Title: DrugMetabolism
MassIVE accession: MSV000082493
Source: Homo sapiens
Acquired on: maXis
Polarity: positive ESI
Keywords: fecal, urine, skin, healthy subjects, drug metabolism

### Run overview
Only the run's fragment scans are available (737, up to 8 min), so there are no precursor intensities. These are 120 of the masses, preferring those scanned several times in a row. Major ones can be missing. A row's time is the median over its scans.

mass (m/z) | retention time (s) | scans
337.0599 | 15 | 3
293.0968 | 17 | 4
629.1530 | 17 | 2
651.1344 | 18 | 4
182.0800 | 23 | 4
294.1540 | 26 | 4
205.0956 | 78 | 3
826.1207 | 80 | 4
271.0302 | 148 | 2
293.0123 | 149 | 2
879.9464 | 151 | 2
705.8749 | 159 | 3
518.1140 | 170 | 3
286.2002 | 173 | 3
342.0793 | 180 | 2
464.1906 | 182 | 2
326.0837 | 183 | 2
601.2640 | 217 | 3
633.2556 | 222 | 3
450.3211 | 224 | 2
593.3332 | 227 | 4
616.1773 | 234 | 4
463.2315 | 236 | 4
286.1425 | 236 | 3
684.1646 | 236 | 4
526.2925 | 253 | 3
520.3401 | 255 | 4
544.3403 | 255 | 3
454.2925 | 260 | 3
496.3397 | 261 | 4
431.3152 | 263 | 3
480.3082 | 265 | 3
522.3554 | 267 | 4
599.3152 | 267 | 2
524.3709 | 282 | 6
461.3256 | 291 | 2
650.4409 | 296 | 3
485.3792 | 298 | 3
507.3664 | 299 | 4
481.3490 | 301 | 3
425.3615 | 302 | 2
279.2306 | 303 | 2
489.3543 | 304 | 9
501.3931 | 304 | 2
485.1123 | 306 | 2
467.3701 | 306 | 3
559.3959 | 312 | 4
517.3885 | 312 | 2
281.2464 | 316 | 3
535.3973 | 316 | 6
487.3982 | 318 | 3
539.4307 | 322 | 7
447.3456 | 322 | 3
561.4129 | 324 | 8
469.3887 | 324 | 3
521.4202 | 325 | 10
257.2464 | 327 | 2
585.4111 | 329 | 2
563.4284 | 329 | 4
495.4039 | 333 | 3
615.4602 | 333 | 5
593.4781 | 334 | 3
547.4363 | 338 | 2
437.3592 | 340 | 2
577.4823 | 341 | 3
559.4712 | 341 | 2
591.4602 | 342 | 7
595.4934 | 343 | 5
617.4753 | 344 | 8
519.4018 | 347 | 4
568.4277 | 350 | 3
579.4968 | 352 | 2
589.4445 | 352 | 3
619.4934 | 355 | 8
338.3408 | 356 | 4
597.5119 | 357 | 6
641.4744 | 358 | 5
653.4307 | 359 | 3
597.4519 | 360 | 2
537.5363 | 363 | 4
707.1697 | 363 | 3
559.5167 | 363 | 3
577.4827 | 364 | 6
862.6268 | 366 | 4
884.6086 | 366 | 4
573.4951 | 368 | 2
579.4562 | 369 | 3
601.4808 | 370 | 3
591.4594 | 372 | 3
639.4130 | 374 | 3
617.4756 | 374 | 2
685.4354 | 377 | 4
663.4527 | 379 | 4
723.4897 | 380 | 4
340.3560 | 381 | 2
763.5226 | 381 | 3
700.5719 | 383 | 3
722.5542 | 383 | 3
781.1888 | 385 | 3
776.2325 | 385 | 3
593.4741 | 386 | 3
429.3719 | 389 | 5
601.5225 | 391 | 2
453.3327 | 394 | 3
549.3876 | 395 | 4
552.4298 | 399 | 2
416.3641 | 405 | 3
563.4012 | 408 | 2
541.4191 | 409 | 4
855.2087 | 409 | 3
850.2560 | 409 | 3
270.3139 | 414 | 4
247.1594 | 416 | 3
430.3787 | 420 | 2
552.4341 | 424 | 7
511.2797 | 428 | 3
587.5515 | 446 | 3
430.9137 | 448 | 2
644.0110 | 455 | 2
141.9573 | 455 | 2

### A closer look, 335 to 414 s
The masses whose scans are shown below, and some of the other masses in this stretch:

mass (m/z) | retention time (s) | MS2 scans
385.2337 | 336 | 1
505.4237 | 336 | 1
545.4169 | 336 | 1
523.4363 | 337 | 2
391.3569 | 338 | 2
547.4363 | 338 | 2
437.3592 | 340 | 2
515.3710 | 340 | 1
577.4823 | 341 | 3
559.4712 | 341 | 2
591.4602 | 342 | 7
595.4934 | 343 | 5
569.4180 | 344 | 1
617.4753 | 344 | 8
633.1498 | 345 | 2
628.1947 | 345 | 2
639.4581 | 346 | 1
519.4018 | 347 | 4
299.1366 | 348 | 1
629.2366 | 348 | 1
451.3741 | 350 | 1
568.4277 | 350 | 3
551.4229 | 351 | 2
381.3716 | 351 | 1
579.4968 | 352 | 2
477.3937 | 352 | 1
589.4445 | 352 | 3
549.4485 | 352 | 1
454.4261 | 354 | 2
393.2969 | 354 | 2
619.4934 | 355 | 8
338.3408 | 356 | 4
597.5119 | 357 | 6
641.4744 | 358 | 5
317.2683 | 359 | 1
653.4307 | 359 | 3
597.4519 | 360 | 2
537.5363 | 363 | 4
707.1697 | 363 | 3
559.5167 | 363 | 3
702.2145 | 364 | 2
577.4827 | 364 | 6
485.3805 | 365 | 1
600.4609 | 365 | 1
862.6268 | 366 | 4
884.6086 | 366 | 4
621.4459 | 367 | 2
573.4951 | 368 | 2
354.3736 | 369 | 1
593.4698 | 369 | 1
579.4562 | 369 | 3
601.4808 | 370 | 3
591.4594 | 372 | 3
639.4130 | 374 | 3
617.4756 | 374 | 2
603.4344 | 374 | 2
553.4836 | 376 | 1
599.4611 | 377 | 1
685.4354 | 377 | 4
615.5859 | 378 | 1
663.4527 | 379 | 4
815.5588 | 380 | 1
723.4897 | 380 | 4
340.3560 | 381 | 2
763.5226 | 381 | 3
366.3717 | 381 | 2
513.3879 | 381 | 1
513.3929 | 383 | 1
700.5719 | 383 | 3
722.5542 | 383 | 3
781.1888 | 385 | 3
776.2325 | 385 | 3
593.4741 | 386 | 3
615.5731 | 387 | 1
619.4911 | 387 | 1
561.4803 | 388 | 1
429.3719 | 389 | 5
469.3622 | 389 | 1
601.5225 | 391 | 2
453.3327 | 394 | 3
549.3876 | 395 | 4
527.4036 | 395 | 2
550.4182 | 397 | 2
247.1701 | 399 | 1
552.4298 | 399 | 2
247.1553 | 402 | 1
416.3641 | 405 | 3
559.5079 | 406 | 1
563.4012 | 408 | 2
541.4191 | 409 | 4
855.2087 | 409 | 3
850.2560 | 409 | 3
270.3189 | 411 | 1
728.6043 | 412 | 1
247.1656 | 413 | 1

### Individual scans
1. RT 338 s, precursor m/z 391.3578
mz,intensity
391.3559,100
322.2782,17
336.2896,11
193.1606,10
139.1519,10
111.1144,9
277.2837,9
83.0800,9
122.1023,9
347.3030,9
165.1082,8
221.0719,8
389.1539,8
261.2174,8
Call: Best ion formula, uncertain: C26H47O2+. This scan alone may not settle the call.

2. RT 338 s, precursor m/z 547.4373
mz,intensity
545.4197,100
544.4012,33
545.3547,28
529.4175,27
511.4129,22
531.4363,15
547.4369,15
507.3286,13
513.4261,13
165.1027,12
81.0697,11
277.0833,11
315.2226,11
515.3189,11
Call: Neutral losses: 2 H2O to 511.4129. Fragments with one fitting formula: 81.0697 C6H9+.

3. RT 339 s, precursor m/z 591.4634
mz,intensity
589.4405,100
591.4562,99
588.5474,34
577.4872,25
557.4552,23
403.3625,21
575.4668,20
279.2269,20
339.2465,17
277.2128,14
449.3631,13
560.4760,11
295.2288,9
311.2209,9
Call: Best ion formula, uncertain: C36H63O6+. This scan alone may not settle the call.

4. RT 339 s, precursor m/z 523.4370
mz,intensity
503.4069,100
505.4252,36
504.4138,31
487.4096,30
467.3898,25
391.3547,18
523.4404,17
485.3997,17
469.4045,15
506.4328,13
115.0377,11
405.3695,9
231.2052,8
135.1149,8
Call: Best ion formula, uncertain: C32H59O5+. This scan alone may not settle the call.
Annotated peaks:
- 505.4252 = C32H57O4+ (loss of H2O)
- 487.4096 = C32H55O3+ (loss of 2 H2O)
- 469.4045 = C32H53O2+ (loss of 3 H2O)
- 405.3695 = C27H49O2+ (loss of C5H10O3)
- 391.3547 = C26H47O2+ (loss of C6H12O3)
- 135.1149 = C10H15+
- 115.0377 = C5H7O3+

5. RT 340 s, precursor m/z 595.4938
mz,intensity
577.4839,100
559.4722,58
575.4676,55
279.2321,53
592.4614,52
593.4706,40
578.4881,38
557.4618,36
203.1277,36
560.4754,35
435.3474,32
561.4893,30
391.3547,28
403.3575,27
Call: Best ion formula, uncertain: C36H67O6+.
Annotated peaks:
- 577.4839 = C36H65O5+ (loss of H2O)
- 559.4722 = C36H63O4+ (loss of 2 H2O)
- 435.3474 = C27H47O4+ (loss of C9H20O2)
- 403.3575 = C27H47O2+ (loss of C9H20O4)
- 391.3547 = C26H47O2+
- 279.2321 = C18H31O2+
- 203.1277 = C10H19O4+

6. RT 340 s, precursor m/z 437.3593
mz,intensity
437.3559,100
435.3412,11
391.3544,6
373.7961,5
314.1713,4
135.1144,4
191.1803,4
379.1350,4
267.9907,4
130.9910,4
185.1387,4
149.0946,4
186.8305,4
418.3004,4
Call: Best ion formula, uncertain: C27H49O4+. This scan alone may not settle the call.

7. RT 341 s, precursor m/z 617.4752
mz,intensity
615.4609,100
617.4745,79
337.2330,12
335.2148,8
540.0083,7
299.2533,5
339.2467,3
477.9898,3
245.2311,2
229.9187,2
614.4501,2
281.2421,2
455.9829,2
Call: C36H66NaO6+; most likely C36H66O6 as [M+Na]+. No structure assigned.

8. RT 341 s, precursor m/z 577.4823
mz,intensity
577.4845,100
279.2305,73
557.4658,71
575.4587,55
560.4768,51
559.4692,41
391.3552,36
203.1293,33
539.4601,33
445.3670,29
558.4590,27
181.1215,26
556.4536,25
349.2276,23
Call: Best ion formula, uncertain: C36H65O5+. This scan alone may not settle the call.
Annotated peaks:
- 577.4845 = C36H65O5+ precursor
- 559.4692 = C36H63O4+ (loss of H2O)
- 539.4601 = C33H63O5+ (loss of C3H2)
- 445.3670 = C29H49O3+ (loss of C7H16O2)
- 391.3552 = C26H47O2+ (loss of C10H18O3)
- 279.2305 = C18H31O2+
- 181.1215 = C11H17O2+

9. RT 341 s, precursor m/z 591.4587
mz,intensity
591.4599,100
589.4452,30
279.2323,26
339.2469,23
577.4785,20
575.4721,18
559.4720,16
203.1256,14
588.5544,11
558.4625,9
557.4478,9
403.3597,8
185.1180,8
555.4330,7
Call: Best ion formula, uncertain: C36H63O6+. This scan alone may not settle the call.

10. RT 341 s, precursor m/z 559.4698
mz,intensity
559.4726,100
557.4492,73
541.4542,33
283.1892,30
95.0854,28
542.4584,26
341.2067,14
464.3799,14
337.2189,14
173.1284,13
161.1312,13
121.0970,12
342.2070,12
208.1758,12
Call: Best ion formula, uncertain: C36H63O4+. This scan alone may not settle the call.

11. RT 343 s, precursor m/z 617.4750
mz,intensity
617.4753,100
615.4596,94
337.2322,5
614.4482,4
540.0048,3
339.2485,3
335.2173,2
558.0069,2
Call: C36H66NaO6+; most likely C36H66O6 as [M+Na]+. No structure assigned.

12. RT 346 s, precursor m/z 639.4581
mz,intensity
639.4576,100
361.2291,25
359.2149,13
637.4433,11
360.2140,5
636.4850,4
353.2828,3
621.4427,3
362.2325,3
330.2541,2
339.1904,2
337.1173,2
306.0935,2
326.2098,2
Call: Appears at about the same time as scan 7, and the two masses fit one molecule, C36H66O6, as [M+Na]+ there and [M+2Na-H]+ here. From this scan alone: Best ion formula, uncertain: C38H64NaO6+. This scan alone may not settle the call.
Annotated peaks:
- 639.4576 = C38H64NaO6+ precursor
- 621.4427 = C38H62NaO5+ (loss of H2O)
- 361.2291 = C20H34NaO4+
- 359.2149 = C20H32NaO4+
- 353.2828 = C25H37O+

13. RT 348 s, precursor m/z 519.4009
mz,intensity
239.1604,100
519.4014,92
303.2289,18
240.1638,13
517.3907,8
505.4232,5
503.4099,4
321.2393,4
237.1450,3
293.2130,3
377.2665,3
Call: Best ion formula, uncertain: C32H55O5+. This scan alone may not settle the call.
Annotated peaks:
- 519.4014 = C32H55O5+ precursor
- 303.2289 = C20H31O2+
- 239.1604 = C14H23O3+

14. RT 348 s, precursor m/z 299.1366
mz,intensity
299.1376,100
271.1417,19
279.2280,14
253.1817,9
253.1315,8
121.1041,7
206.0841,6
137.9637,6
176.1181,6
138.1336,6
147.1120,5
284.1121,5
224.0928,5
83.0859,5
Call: Best ion formula, uncertain: C17H19N2O3+. This scan alone may not settle the call.

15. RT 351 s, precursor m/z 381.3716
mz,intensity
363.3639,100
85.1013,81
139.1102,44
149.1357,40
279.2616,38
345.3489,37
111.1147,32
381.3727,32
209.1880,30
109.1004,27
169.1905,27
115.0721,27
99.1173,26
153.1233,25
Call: Best ion formula, uncertain: C25H49O2+. This scan alone may not settle the call.

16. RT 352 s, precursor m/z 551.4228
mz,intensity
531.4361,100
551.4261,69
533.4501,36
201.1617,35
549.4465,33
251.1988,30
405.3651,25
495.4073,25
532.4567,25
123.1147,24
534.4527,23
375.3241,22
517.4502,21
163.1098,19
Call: Best ion formula, uncertain: C40H55O+. This scan alone may not settle the call.

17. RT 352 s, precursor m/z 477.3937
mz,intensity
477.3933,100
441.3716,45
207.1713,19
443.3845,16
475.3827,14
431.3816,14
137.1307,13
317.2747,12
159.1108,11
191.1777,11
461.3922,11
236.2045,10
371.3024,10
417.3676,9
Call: Ion formula C30H53O4+; adduct and structure open.

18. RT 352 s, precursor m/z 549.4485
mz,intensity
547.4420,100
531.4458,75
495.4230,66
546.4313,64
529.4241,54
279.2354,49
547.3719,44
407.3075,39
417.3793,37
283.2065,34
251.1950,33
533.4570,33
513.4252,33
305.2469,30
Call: Best ion formula, uncertain: C34H61O5+. Much of the strong signal is not assigned to this ion.

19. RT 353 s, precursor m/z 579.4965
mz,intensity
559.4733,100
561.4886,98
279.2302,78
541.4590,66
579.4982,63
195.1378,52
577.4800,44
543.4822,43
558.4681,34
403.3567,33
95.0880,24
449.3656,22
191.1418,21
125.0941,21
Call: Best ion formula, uncertain: C36H67O5+.

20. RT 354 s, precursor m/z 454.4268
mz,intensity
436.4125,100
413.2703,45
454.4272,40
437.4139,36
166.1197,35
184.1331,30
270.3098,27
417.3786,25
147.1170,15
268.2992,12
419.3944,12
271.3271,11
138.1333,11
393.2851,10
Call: Best ion formula, uncertain: C28H56NO3+. This scan alone may not settle the call.
Annotated peaks:
- 454.4272 = C28H56NO3+ precursor
- 436.4125 = C28H54NO2+ (loss of H2O)
- 268.2992 = C18H38N+ (loss of C10H18O3)
- 184.1331 = C10H18NO2+
- 166.1197 = C10H16NO+
- 147.1170 = C11H15+

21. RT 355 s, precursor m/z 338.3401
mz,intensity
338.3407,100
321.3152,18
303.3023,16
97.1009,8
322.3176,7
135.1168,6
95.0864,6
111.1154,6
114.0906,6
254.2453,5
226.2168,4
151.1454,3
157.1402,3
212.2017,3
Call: A weak lead: FA 22:1 amide, C22H43NO, [M+H]+.
Annotated peaks:
- 338.3407 = C22H44NO+ precursor
- 321.3152 = C22H41O+ (loss of NH3)
- 303.3023 = C22H39+ (loss of H2O + NH3)
- 254.2453 = C16H32NO+ (loss of C6H12)
- 226.2168 = C14H28NO+ (loss of C8H16)
- 151.1454 = C11H19+ (loss of C11H25NO)
- 135.1168 = C10H15+
- 114.0906 = C6H12NO+
- 111.1154 = C8H15+
- 97.1009 = C7H13+
- 95.0864 = C7H11+

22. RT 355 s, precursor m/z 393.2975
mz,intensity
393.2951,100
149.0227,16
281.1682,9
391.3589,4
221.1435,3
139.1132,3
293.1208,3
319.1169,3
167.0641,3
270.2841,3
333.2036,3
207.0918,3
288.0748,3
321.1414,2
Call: Best ion formula, uncertain: C22H42NaO4+. This scan alone may not settle the call.

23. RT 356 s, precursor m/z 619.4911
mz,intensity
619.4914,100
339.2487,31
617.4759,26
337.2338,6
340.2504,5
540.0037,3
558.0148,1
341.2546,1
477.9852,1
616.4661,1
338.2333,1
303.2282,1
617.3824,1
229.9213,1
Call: Best ion formula, uncertain: C38H67O6+. This scan alone may not settle the call.
Annotated peaks:
- 619.4914 = C38H67O6+ precursor
- 339.2487 = C20H35O4+
- 337.2338 = C20H33O4+
Candidates for C38H66O6 [M+H]+, with the chance of each:
- (5-hexadecanoyloxy-4-oxopyran-2-yl)methyl hexadecanoate, CCCCCCCCCCCCCCCC(=O)OCc1cc(=O)c(OC(=O)CCCCCCCCCCCCCCC)co1, p=9%
- CCCCCCCCCCCCCCCOC(=O)c1coc(COC(=O)CCCCCCCCCCCCCCC)cc1=O, p=3%
- something else, p=88%

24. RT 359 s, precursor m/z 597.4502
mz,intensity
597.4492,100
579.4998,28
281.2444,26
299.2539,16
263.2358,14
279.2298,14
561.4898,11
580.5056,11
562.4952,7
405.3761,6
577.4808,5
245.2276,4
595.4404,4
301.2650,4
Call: C38H61O5+; most likely C38H60O5 as [M+H]+. No structure assigned. This scan alone may not settle the call.
Annotated peaks:
- 597.4492 = C38H61O5+ precursor
- 299.2539 = C18H35O3+
- 281.2444 = C18H33O2+
- 279.2298 = C18H31O2+
- 263.2358 = C18H31O+
Candidates for C38H60O5 [M+H]+, with the chance of each:
- C=C(C)C1CCC2(C=O)CCC3(C)C(CCC4C5(C)CCC(OC(=O)CC(C)(C)CC(=O)OC)C(C)(C)C5CCC43C)C12, p=15%
- C=C(C)C1CCC2(CC=O)CCC3(C)C(CCC4C5(C)CCC(OC(=O)CC(C)(C)CC(=O)O)C(C)(C)C5CCC43C)C12, p=3%
- something else, p=82%

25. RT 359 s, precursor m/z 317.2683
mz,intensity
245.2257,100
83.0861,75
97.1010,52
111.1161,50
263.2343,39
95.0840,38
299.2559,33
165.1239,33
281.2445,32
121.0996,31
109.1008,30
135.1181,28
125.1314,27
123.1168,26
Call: [M+H]+ of C18H36O4; a weak lead is 9,10-Dihydroxystearic acid, CCCCCCCCC(O)C(O)CCCCCCCC(=O)O or something close to it.
Annotated peaks:
- 299.2559 = C18H35O3+ (loss of H2O)
- 281.2445 = C18H33O2+ (loss of 2 H2O)
- 263.2343 = C18H31O+ (loss of 3 H2O)
- 245.2257 = C18H29+
- 125.1314 = C9H17+ (loss of C9H20O4)
- 123.1168 = C9H15+
- 121.0996 = C9H13+
- 111.1161 = C8H15+
- 109.1008 = C8H13+
- 97.1010 = C7H13+
- 95.0840 = C7H11+
- 83.0861 = C6H11+
Candidates for C18H36O4 [M+H]+, with the chance of each:
- 9,10-Dihydroxystearic acid, CCCCCCCCC(O)C(O)CCCCCCCC(=O)O, p=43%
- 9,18-dihydroxyoctadecanoic acid, O=C(O)CCCCCCCC(O)CCCCCCCCCO, p=7%
- 8,11-dihydroxyoctadecanoic acid, CCCCCCCC(O)CCC(O)CCCCCCC(=O)O, p=3%
- something else, p=47%

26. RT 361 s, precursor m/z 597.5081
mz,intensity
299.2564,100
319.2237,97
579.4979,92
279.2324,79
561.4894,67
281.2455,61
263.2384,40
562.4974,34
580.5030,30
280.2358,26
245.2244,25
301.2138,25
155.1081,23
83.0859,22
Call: Best ion formula, uncertain: C36H69O6+.
Annotated peaks:
- 579.4979 = C36H67O5+ (loss of H2O)
- 319.2237 = C20H31O3+
- 301.2138 = C20H29O2+
- 299.2564 = C18H35O3+
- 281.2455 = C18H33O2+
- 279.2324 = C18H31O2+
- 245.2244 = C18H29+
- 83.0859 = C6H11+

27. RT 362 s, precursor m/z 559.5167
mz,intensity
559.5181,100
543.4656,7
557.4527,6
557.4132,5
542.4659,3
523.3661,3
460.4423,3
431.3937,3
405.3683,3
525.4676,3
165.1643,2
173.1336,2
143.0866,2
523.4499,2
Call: Ion formula C34H68N2NaO2+; adduct and structure open. Another ion of the same compound would help confirm this.

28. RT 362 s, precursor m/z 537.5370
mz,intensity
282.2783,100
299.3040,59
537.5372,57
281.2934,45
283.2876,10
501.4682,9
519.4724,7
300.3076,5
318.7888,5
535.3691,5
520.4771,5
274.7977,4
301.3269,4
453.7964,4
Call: [M+H]+ of C34H68N2O2; a weak lead is N-[2-(hexadecanoylamino)ethyl]hexadecanamide, CCCCCCCCCCCCCCCC(=O)NCCNC(=O)CCCCCCCCCCCCCCC or something close to it. Class: Fatty Acyls. This scan alone may not settle the call.
Annotated peaks:
- 537.5372 = C34H69N2O2+ precursor
- 299.3040 = C18H39N2O+
- 282.2783 = C18H36NO+
- 281.2934 = C18H37N2+

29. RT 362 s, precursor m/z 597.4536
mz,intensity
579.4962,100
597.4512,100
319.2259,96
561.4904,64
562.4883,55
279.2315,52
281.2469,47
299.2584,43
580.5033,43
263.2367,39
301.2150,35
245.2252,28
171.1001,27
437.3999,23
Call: Best ion formula, uncertain: C38H61O5+. This scan alone may not settle the call.
Annotated peaks:
- 597.4512 = C38H61O5+ precursor
- 437.3999 = C28H53O3+ (loss of C10H8O2)
- 319.2259 = C20H31O3+
- 301.2150 = C20H29O2+
- 299.2584 = C18H35O3+
- 281.2469 = C18H33O2+
- 279.2315 = C18H31O2+
- 263.2367 = C18H31O+
- 245.2252 = C18H29+
- 171.1001 = C9H15O3+
Candidates for C38H60O5 [M+H]+, with the chance of each:
- C=C(C)C1CCC2(C=O)CCC3(C)C(CCC4C5(C)CCC(OC(=O)CC(C)(C)CC(=O)OC)C(C)(C)C5CCC43C)C12, p=12%
- something else, p=88%

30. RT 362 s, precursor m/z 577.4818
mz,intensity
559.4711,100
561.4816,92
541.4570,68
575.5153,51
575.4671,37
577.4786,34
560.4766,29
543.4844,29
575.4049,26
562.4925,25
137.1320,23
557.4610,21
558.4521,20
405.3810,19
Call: Best ion formula, uncertain: C36H65O5+.

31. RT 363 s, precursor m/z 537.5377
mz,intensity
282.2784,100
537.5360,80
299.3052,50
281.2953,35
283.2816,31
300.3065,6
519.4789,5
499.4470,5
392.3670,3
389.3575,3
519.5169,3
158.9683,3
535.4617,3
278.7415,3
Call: [M+H]+ of C34H68N2O2; a weak lead is N-[2-(hexadecanoylamino)ethyl]hexadecanamide, CCCCCCCCCCCCCCCC(=O)NCCNC(=O)CCCCCCCCCCCCCCC or something close to it. Class: Fatty Acyls. This scan alone may not settle the call.
Annotated peaks:
- 537.5360 = C34H69N2O2+ precursor
- 299.3052 = C18H39N2O+
- 282.2784 = C18H36NO+
- 281.2953 = C18H37N2+

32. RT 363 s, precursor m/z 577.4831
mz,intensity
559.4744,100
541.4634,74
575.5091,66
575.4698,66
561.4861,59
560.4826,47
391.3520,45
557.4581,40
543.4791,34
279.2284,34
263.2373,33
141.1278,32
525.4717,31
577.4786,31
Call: Best ion formula, uncertain: C36H65O5+. This scan alone may not settle the call.

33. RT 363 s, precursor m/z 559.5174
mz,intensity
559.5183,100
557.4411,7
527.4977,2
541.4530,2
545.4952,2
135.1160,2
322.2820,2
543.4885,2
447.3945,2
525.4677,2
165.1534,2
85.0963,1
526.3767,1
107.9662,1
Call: Elutes with scan 28, and together they fit one molecule, C34H68N2O2, as [M+H]+ there and [M+Na]+ here. So this ion is probably C34H68N2NaO2+.

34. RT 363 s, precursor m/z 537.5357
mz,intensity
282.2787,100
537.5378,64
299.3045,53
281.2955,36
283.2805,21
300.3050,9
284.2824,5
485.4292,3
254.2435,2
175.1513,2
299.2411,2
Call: Ranked ion formulas (unconfirmed): C34H69N2O2+ 0.27.

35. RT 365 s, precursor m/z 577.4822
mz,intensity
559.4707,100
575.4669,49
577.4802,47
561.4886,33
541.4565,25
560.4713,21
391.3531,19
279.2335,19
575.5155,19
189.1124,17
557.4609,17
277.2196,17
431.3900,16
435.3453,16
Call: Best ion formula, uncertain: C36H65O5+.

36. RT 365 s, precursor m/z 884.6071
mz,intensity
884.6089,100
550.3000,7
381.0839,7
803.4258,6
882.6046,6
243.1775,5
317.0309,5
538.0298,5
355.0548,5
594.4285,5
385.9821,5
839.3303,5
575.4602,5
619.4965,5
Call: Best ion formula, uncertain: C46H87NNaO13+. This scan alone may not settle the call.

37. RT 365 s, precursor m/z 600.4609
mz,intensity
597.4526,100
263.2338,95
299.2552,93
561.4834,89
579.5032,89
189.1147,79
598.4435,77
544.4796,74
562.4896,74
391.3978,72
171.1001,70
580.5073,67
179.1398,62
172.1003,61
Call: Unknown.

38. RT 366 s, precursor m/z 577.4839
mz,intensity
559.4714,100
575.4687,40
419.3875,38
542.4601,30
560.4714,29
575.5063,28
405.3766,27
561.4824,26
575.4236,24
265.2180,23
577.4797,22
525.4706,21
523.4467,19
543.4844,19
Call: Best ion formula, uncertain: C36H65O5+. This scan alone may not settle the call.
Annotated peaks:
- 577.4797 = C36H65O5+ precursor
- 559.4714 = C36H63O4+ (loss of H2O)
- 523.4467 = C36H59O2+ (loss of 3 H2O)
- 419.3875 = C28H51O2+ (loss of C8H14O3)

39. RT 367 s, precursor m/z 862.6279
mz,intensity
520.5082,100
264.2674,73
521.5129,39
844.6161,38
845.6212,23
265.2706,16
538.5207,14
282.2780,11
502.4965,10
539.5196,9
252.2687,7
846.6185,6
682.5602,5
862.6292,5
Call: C46H87NO13, seen as [M+H]+: Hex2Cer 18:1;O2/16:0. Belongs to dihexosylceramide.
Annotated peaks:
- 844.6161 = C46H86NO12+ (loss of H2O)
- 682.5602 = C40H76NO7+ (loss of C6H12O6)
- 538.5207 = C34H68NO3+
- 520.5082 = C34H66NO2+
- 502.4965 = C34H64NO+
- 282.2780 = C18H36NO+
- 264.2674 = C18H34N+
- 252.2687 = C17H34N+

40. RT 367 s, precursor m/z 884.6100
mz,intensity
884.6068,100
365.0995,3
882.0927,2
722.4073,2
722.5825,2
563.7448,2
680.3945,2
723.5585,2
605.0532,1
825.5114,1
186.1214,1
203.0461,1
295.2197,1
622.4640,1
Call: Elutes with scan 39, and together they fit one molecule, C46H87NO13, as [M+H]+ there and [M+Na]+ here. So this ion is probably C46H87NNaO13+.

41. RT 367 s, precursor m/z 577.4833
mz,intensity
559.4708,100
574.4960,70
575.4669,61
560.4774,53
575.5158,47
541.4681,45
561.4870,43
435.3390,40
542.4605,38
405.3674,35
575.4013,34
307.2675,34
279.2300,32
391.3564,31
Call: Best ion formula, uncertain: C36H65O5+. This scan alone may not settle the call.

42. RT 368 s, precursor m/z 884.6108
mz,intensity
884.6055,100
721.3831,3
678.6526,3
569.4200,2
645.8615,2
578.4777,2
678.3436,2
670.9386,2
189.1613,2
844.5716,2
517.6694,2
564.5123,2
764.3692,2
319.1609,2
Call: Comes out with scan 39, and the two masses fit one molecule, C46H87NO13, as [M+H]+ there and [M+Na]+ here. The ion is then C46H87NNaO13+.

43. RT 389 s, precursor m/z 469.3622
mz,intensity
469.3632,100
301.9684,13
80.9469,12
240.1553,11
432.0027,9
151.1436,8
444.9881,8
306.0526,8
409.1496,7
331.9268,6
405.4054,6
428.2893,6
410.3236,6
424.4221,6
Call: Best ion formula, uncertain: C29H50NaO3+. Another ion of the same compound would help confirm this.

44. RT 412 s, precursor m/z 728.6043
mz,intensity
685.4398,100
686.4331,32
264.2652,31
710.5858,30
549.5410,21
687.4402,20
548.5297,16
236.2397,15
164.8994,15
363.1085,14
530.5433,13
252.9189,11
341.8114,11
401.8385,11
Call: Level 3: HexCer 18:1;O2/18:0 | C42H81NO8 | [M+H]+.
Annotated peaks:
- 710.5858 = C42H80NO7+ (loss of H2O)
- 264.2652 = C18H34N+

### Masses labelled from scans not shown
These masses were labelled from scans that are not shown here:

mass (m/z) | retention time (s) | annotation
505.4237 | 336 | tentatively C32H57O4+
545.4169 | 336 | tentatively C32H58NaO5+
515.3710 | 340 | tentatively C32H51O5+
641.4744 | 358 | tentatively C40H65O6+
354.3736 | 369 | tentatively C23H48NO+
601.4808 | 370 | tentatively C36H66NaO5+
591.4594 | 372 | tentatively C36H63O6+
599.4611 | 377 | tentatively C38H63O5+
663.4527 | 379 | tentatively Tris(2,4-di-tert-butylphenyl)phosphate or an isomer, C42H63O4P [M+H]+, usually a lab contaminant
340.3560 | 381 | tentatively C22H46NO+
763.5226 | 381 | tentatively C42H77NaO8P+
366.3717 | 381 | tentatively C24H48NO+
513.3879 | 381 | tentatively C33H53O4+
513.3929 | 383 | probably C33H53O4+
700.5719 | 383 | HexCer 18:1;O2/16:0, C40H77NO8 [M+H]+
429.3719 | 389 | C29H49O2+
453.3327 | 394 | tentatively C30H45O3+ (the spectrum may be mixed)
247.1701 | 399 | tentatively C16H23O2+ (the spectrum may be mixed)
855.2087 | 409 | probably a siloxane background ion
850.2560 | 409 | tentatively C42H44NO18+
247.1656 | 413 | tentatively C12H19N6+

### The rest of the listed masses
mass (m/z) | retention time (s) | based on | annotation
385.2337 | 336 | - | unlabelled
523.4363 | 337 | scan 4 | tentatively C32H59O5+
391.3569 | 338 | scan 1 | tentatively C26H47O2+
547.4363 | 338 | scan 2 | unlabelled
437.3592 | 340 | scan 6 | tentatively C27H49O4+
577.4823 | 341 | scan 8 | tentatively C36H65O5+
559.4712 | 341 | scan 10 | tentatively C36H63O4+
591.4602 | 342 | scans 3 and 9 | tentatively C36H63O6+
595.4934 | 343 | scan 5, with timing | probably [M+H]+ of the molecule that gives 617.4753 (C36H66O6)
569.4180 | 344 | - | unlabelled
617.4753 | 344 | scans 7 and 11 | probably C36H66O6 [M+Na]+
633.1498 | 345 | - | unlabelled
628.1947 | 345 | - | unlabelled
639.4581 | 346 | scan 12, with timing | tentatively C38H64NaO6+, though it may just be [M+2Na-H]+ of the molecule that gives 617.4753 (C36H66O6)
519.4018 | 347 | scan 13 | tentatively C32H55O5+
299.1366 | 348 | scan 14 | tentatively C17H19N2O3+
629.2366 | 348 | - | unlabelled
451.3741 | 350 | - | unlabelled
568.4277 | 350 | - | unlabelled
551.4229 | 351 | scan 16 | tentatively C40H55O+
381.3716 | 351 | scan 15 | tentatively C25H49O2+
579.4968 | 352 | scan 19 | tentatively C36H67O5+
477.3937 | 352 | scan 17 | probably C30H53O4+
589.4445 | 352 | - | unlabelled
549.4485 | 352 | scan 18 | tentatively C34H61O5+ (the spectrum may be mixed)
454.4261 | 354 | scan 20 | tentatively C28H56NO3+
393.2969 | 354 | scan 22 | tentatively C22H42NaO4+
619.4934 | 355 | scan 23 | tentatively C38H67O6+
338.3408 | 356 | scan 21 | tentatively FA 22:1 amide, C22H43NO [M+H]+, usually a lab contaminant
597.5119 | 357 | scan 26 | tentatively C36H69O6+
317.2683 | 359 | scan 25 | tentatively 9,10-Dihydroxystearic acid or an isomer, C18H36O4 [M+H]+
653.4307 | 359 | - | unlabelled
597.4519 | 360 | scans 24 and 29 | probably C38H60O5 [M+H]+
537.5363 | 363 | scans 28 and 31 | tentatively N-[2-(hexadecanoylamino)ethyl]hexadecanamide or an isomer, C34H68N2O2 [M+H]+, usually a lab contaminant
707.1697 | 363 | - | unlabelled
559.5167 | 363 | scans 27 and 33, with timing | probably [M+Na]+ of the molecule that gives 537.5363 (tentatively N-[2-(hexadecanoylamino)ethyl]hexadecanamide or an isomer), usually a lab contaminant
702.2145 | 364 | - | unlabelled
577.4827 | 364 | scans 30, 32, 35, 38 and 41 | tentatively C36H65O5+
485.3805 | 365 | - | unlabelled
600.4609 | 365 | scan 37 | unlabelled
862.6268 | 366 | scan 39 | putatively Hex2Cer 18:1;O2/16:0, C46H87NO13 [M+H]+
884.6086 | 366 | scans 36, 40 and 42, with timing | probably [M+Na]+ of the molecule that gives 862.6268 (putatively Hex2Cer 18:1;O2/16:0)
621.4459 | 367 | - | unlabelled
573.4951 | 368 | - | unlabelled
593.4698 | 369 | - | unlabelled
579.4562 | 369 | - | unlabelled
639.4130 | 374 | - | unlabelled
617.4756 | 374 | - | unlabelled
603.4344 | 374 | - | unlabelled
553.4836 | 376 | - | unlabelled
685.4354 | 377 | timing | probably [M+Na]+ of the molecule that gives 663.4527 (tentatively Tris(2,4-di-tert-butylphenyl)phosphate or an isomer), usually a lab contaminant
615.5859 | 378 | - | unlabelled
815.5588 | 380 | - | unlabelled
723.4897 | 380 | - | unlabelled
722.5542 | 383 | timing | probably [M+Na]+ of the molecule that gives 700.5719 (HexCer 18:1;O2/16:0)
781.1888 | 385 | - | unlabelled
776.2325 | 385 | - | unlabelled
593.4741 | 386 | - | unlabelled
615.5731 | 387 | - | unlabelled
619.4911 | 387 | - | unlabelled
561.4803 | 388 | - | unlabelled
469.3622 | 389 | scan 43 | tentatively C29H50NaO3+
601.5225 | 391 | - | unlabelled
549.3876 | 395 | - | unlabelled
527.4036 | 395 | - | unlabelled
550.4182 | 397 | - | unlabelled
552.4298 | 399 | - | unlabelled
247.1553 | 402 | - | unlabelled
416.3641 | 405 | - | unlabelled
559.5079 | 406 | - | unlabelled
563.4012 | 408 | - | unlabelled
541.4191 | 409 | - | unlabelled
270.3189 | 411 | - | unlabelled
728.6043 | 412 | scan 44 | HexCer 18:1;O2/18:0, C42H81NO8 [M+H]+

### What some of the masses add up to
- At 344 s, 2 masses probably come from one molecule, C36H66O6: 617.4753 [M+Na]+ and 595.4934 [M+H]+.
- At 363 s, 2 masses probably come from one molecule, tentatively N-[2-(hexadecanoylamino)ethyl]hexadecanamide or an isomer (C34H68N2O2), usually a lab contaminant: 537.5363 [M+H]+ and 559.5167 [M+Na]+.
- At 366 s, 2 masses probably come from one molecule, putatively Hex2Cer 18:1;O2/16:0 (C46H87NO13): 862.6268 [M+H]+ and 884.6086 [M+Na]+.
- At 379 s, 2 masses probably come from one molecule, tentatively Tris(2,4-di-tert-butylphenyl)phosphate or an isomer (C42H63O4P), usually a lab contaminant: 663.4527 [M+H]+ and 685.4354 [M+Na]+.
- At 383 s, 2 masses probably come from one molecule, HexCer 18:1;O2/16:0 (C40H77NO8): 700.5719 [M+H]+ and 722.5542 [M+Na]+.